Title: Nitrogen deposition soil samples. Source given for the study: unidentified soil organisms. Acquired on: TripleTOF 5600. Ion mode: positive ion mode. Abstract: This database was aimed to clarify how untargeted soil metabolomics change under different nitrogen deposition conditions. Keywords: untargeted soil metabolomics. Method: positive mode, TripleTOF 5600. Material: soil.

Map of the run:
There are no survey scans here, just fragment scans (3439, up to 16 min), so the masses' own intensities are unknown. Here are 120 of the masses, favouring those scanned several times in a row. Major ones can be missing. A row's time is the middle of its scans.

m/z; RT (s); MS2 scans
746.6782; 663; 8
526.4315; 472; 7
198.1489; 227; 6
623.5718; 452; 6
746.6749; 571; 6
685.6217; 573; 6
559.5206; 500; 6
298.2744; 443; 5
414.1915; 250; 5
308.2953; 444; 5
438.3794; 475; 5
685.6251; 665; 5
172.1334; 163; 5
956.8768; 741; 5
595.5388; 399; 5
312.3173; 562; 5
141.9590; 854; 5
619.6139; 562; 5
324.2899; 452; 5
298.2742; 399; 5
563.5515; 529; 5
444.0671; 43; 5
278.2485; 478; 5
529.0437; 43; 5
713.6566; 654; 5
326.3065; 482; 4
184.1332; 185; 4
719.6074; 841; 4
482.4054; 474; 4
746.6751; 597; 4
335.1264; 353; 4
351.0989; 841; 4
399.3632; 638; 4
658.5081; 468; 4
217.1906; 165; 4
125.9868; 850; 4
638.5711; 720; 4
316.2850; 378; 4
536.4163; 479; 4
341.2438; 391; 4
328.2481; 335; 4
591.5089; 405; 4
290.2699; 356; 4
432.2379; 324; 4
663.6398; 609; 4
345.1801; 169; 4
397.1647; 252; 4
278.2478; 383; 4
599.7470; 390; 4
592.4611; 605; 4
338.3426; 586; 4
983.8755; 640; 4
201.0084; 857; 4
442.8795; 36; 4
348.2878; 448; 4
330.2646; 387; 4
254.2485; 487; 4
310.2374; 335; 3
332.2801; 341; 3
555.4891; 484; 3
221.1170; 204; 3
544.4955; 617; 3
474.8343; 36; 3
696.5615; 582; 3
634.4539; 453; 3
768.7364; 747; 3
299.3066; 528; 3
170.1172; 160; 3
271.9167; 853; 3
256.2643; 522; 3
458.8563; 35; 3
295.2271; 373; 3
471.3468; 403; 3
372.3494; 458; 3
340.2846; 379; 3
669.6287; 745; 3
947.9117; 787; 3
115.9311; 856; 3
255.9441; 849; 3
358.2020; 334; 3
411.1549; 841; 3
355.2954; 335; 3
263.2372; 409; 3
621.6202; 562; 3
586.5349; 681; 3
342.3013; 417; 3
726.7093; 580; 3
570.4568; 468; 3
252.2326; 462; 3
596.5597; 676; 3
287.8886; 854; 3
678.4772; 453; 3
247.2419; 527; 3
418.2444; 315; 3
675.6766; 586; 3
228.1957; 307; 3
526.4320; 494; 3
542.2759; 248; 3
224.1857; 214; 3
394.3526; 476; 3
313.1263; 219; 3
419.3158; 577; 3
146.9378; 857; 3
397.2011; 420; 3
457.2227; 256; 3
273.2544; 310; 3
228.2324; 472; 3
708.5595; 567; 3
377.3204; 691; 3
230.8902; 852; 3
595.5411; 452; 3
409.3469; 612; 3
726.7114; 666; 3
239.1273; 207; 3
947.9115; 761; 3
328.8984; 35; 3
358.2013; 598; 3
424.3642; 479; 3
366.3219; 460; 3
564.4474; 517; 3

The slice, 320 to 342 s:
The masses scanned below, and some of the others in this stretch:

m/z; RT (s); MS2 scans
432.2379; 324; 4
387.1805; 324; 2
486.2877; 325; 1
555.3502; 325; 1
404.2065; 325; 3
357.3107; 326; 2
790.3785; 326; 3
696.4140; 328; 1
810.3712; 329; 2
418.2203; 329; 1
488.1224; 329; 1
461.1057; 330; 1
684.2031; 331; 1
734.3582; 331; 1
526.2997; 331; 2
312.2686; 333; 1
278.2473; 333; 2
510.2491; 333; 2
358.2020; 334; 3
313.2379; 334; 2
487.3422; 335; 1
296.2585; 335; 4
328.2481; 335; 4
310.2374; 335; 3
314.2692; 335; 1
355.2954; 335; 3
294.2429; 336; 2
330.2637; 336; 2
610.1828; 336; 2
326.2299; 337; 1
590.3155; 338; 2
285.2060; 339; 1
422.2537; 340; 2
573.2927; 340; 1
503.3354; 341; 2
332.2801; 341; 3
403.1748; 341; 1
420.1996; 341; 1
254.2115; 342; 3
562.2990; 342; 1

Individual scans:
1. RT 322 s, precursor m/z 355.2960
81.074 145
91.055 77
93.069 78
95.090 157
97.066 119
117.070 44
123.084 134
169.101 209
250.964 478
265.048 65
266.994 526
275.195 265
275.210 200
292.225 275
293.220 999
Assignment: Best ion formula, uncertain: C20H39N2O3+. This ion alone may not settle the call.

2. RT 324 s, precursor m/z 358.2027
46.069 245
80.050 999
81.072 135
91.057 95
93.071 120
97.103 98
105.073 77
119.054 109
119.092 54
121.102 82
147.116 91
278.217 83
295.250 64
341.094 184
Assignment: Best ion formula, uncertain: C21H28NO4+. Estimated probability 0.62.
Assigned peaks:
  80.050 = C5H6N+
  93.071 = C7H9+
  121.102 = C9H13+
  147.116 = C11H15+

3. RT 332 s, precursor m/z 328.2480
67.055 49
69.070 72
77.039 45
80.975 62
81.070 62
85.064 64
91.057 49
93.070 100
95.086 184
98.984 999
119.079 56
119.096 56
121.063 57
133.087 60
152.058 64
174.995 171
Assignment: C18H34NO4+; most likely C18H30O4 as [M+NH4]+. No structure assigned. Some main peaks are unassigned, so the spectrum may be mixed.

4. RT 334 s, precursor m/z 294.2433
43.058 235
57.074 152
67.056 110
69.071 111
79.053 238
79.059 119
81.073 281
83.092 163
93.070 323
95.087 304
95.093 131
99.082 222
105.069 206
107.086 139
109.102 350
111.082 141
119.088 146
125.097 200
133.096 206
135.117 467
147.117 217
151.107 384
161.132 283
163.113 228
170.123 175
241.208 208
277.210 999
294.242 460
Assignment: Best ion formula, uncertain: C18H32NO2+. Estimated probability 0.87.
Assigned peaks:
  69.071 = C5H9+
  79.053 = C6H7+
  93.070 = C7H9+
  95.087 = C7H11+ (loss of C11H21NO2)
  99.082 = C6H11O+ (loss of C12H21NO)
  105.069 = C8H9+ (loss of C10H23NO2)
  107.086 = C8H11+ (loss of C10H21NO2)
  109.102 = C8H13+ (loss of C10H19NO2)
  111.082 = C7H11O+ (loss of C11H21NO)
  125.097 = C8H13O+ (loss of C10H19NO)
  135.117 = C10H15+ (loss of C8H17NO2)
  147.117 = C11H15+ (loss of C7H17NO2)
  161.132 = C12H17+ (loss of C6H15NO2)
  163.113 = C11H15O+ (loss of C7H17NO)
  294.242 = C18H32NO2+ precursor

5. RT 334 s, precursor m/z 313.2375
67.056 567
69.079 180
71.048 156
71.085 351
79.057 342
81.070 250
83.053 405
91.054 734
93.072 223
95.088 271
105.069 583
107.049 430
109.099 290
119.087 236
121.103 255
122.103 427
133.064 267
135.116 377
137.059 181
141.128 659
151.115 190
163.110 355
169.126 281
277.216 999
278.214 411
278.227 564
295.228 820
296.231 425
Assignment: Ion formula C18H33O4+; adduct and structure open. Estimated probability 0.98. Likely class: Fatty Acyls.
Assigned peaks:
  67.056 = C5H7+
  71.085 = C5H11+
  81.070 = C6H9+
  91.054 = C7H7+
  105.069 = C8H9+
  107.049 = C7H7O+
  119.087 = C9H11+
  121.103 = C9H13+ (loss of C9H20O4)
  133.064 = C9H9O+
  135.116 = C10H15+ (loss of C8H18O4)
  137.059 = C8H9O2+
  141.128 = C9H17O+ (loss of C9H16O3)
  277.216 = C18H29O2+ (loss of 2 H2O)
  295.228 = C18H31O3+ (loss of H2O)

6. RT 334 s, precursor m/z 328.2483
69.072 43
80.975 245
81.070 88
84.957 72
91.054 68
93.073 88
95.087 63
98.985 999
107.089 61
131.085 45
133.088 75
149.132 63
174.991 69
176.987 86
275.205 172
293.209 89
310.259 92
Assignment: Ion formula C18H34NO4+; adduct and structure open. This scan alone may not settle the call. Some main peaks are unassigned, so the spectrum may be mixed.

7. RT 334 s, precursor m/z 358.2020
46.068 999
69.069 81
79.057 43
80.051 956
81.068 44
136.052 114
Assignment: Best ion formula, uncertain: C21H28NO4+. This scan alone may not settle the call. Estimated probability 0.77.
Assigned peaks:
  69.069 = C5H9+
  80.051 = C5H6N+

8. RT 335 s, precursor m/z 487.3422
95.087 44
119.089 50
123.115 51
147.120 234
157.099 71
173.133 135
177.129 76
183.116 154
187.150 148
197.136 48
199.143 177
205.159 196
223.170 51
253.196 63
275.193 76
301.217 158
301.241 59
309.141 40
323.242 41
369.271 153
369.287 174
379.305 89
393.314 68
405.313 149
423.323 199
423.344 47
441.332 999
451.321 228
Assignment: Ion formula C30H47O5+; adduct and structure open.

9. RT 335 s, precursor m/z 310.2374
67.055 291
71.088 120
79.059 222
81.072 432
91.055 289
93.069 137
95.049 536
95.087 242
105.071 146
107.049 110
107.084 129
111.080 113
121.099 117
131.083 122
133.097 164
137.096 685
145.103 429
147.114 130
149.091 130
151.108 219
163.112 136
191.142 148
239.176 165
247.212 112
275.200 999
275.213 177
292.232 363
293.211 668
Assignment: C18H32NO3+; most likely C18H28O3 as [M+NH4]+. No structure assigned. Estimated probability 0.81.
Assigned peaks:
  67.055 = C5H7+
  91.055 = C7H7+
  93.069 = C7H9+
  95.049 = C6H7O+
  95.087 = C7H11+
  105.071 = C8H9+
  107.049 = C7H7O+
  107.084 = C8H11+
  111.080 = C7H11O+ (loss of C11H21NO2)
  137.096 = C9H13O+ (loss of C9H19NO2)
  163.112 = C11H15O+ (loss of C7H17NO2)
  191.142 = C13H19O+ (loss of C5H13NO2)
  275.200 = C18H27O2+ (loss of H2O + NH3)
  293.211 = C18H29O3+ (loss of NH3)

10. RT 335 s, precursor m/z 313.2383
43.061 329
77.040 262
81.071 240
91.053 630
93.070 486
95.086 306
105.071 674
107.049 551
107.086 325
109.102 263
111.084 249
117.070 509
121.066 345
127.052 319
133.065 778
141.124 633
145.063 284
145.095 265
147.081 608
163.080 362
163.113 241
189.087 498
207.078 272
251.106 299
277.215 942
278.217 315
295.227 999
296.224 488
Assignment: C18H33O4+; most likely C18H32O4 as [M+H]+. No structure assigned. Estimated probability 0.73. Likely class: Fatty Acyls.
Assigned peaks:
  81.071 = C6H9+
  91.053 = C7H7+
  93.070 = C7H9+
  95.086 = C7H11+
  105.071 = C8H9+
  107.049 = C7H7O+
  107.086 = C8H11+
  109.102 = C8H13+
  117.070 = C9H9+
  121.066 = C8H9O+
  133.065 = C9H9O+
  147.081 = C10H11O+
  163.113 = C11H15O+
  277.215 = C18H29O2+ (loss of 2 H2O)
  295.227 = C18H31O3+ (loss of H2O)

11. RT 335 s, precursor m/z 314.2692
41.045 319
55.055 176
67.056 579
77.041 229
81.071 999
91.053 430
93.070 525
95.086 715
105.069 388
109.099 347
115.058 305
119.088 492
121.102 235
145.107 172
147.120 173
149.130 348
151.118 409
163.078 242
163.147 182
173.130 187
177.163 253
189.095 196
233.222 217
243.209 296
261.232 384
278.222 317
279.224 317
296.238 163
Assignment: Best ion formula, uncertain: C18H36NO3+.

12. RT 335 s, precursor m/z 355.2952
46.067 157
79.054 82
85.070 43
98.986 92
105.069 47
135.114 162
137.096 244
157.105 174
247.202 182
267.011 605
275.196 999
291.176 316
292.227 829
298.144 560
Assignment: Best ion formula, uncertain: C20H39N2O3+. This ion alone may not settle the call.

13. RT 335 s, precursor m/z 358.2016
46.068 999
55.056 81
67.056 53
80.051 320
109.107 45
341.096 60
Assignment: Best ion formula, uncertain: C21H28NO4+. This scan alone may not settle the call. Some main peaks are unassigned, so the spectrum may be mixed.

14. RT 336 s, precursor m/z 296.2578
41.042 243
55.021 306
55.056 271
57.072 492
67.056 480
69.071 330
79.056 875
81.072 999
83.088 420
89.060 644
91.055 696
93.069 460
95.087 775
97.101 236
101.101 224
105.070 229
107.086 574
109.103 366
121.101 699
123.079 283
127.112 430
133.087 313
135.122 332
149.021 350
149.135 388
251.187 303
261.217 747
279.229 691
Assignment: Best ion formula, uncertain: C18H34NO2+. Estimated probability 0.87.
Assigned peaks:
  67.056 = C5H7+
  69.071 = C5H9+
  79.056 = C6H7+
  91.055 = C7H7+
  93.069 = C7H9+
  95.087 = C7H11+
  97.101 = C7H13+ (loss of C11H21NO2)
  105.070 = C8H9+
  107.086 = C8H11+ (loss of C10H23NO2)
  109.103 = C8H13+ (loss of C10H21NO2)
  121.101 = C9H13+ (loss of C9H21NO2)
  123.079 = C8H11O+ (loss of C10H23NO)
  127.112 = C8H15O+ (loss of C10H19NO)

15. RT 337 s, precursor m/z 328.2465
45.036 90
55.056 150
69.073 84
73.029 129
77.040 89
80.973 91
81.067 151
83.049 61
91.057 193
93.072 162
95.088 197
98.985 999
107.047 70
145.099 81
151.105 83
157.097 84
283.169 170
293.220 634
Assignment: Ion formula C18H34NO4+; adduct and structure open. This scan alone may not settle the call. Some main peaks are unassigned, so the spectrum may be mixed.

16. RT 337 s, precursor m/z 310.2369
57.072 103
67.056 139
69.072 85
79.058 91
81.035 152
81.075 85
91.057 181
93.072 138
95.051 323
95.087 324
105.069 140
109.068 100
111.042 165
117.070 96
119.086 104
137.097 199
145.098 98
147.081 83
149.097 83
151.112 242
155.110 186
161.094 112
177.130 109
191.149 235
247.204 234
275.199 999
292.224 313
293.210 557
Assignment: Best ion formula, uncertain: C18H32NO3+. Estimated probability 0.62.
Assigned peaks:
  67.056 = C5H7+
  69.072 = C5H9+
  81.035 = C5H5O+
  95.051 = C6H7O+
  95.087 = C7H11+
  105.069 = C8H9+
  117.070 = C9H9+
  119.086 = C9H11+ (loss of C9H21NO3)
  137.097 = C9H13O+ (loss of C9H19NO2)
  147.081 = C10H11O+
  149.097 = C10H13O+ (loss of C8H19NO2)
  151.112 = C10H15O+ (loss of C8H17NO2)
  247.204 = C17H27O+ (loss of CH5NO2)
  275.199 = C18H27O2+ (loss of H2O + NH3)
  293.210 = C18H29O3+ (loss of NH3)

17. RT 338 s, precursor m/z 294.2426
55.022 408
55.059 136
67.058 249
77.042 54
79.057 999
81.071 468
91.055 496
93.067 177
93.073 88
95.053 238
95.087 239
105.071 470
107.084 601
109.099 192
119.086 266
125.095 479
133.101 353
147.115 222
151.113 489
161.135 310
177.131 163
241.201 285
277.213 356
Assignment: Ion formula C18H32NO2+; adduct and structure open. This scan alone may not settle the call.

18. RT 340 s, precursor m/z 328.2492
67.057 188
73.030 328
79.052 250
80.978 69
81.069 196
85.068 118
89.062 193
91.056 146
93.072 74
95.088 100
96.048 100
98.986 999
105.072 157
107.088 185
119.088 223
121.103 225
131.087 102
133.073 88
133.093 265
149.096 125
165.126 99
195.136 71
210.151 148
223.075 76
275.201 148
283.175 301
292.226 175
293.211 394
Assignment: Best ion formula, uncertain: C18H34NO4+. Some main peaks are unassigned, so the spectrum may be mixed.

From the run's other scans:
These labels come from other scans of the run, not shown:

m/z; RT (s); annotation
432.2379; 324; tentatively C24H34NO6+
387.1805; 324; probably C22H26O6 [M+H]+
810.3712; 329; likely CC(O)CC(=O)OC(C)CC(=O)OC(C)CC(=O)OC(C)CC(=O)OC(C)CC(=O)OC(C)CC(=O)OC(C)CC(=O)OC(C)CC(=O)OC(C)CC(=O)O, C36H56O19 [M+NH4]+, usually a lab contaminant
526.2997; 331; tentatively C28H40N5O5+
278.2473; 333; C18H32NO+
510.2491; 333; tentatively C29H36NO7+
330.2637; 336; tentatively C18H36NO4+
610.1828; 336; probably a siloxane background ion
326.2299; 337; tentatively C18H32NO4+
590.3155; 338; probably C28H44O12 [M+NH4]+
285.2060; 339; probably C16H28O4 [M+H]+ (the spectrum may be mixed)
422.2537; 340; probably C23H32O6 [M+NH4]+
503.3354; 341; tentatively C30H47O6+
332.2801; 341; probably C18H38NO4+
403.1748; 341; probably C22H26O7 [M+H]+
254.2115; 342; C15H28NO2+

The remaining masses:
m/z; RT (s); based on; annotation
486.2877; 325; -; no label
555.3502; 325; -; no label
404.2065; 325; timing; probably [M+NH4]+ of the molecule that gives 387.1805 (C22H26O6)
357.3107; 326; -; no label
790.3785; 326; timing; probably [2M+NH4]+ of the molecule that gives 387.1805 (C22H26O6)
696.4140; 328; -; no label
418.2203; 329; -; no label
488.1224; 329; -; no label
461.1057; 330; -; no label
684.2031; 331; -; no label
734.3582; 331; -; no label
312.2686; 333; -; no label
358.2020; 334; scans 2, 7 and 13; tentatively C21H28NO4+
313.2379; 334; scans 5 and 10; probably C18H32O4 [M+H]+
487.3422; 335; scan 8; probably C30H47O5+
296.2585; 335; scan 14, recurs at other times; tentatively C18H34NO2+ (perhaps background, or a peak's tail)
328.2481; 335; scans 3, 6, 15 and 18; probably C18H30O4 [M+NH4]+ (the spectrum may be mixed)
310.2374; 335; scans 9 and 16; probably C18H28O3 [M+NH4]+
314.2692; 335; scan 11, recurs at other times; tentatively C18H36NO3+ (perhaps background, or a peak's tail)
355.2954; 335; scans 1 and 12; tentatively C20H39N2O3+
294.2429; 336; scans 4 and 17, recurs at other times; tentatively C18H32NO2+ (perhaps background, or a peak's tail)
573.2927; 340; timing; probably [M+H]+ of the molecule that gives 590.3155 (C28H44O12)
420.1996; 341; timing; probably [M+NH4]+ of the molecule that gives 403.1748 (C22H26O7)
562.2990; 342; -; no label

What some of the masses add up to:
- At 324 s, 3 masses probably come from one molecule, C22H26O6: 387.1805 [M+H]+, 404.2065 [M+NH4]+ and 790.3785 [2M+NH4]+.
- At 338 s, 2 masses probably come from one molecule, C28H44O12: 590.3155 [M+NH4]+ and 573.2927 [M+H]+.
- At 341 s, 2 masses probably come from one molecule, C22H26O7: 403.1748 [M+H]+ and 420.1996 [M+NH4]+.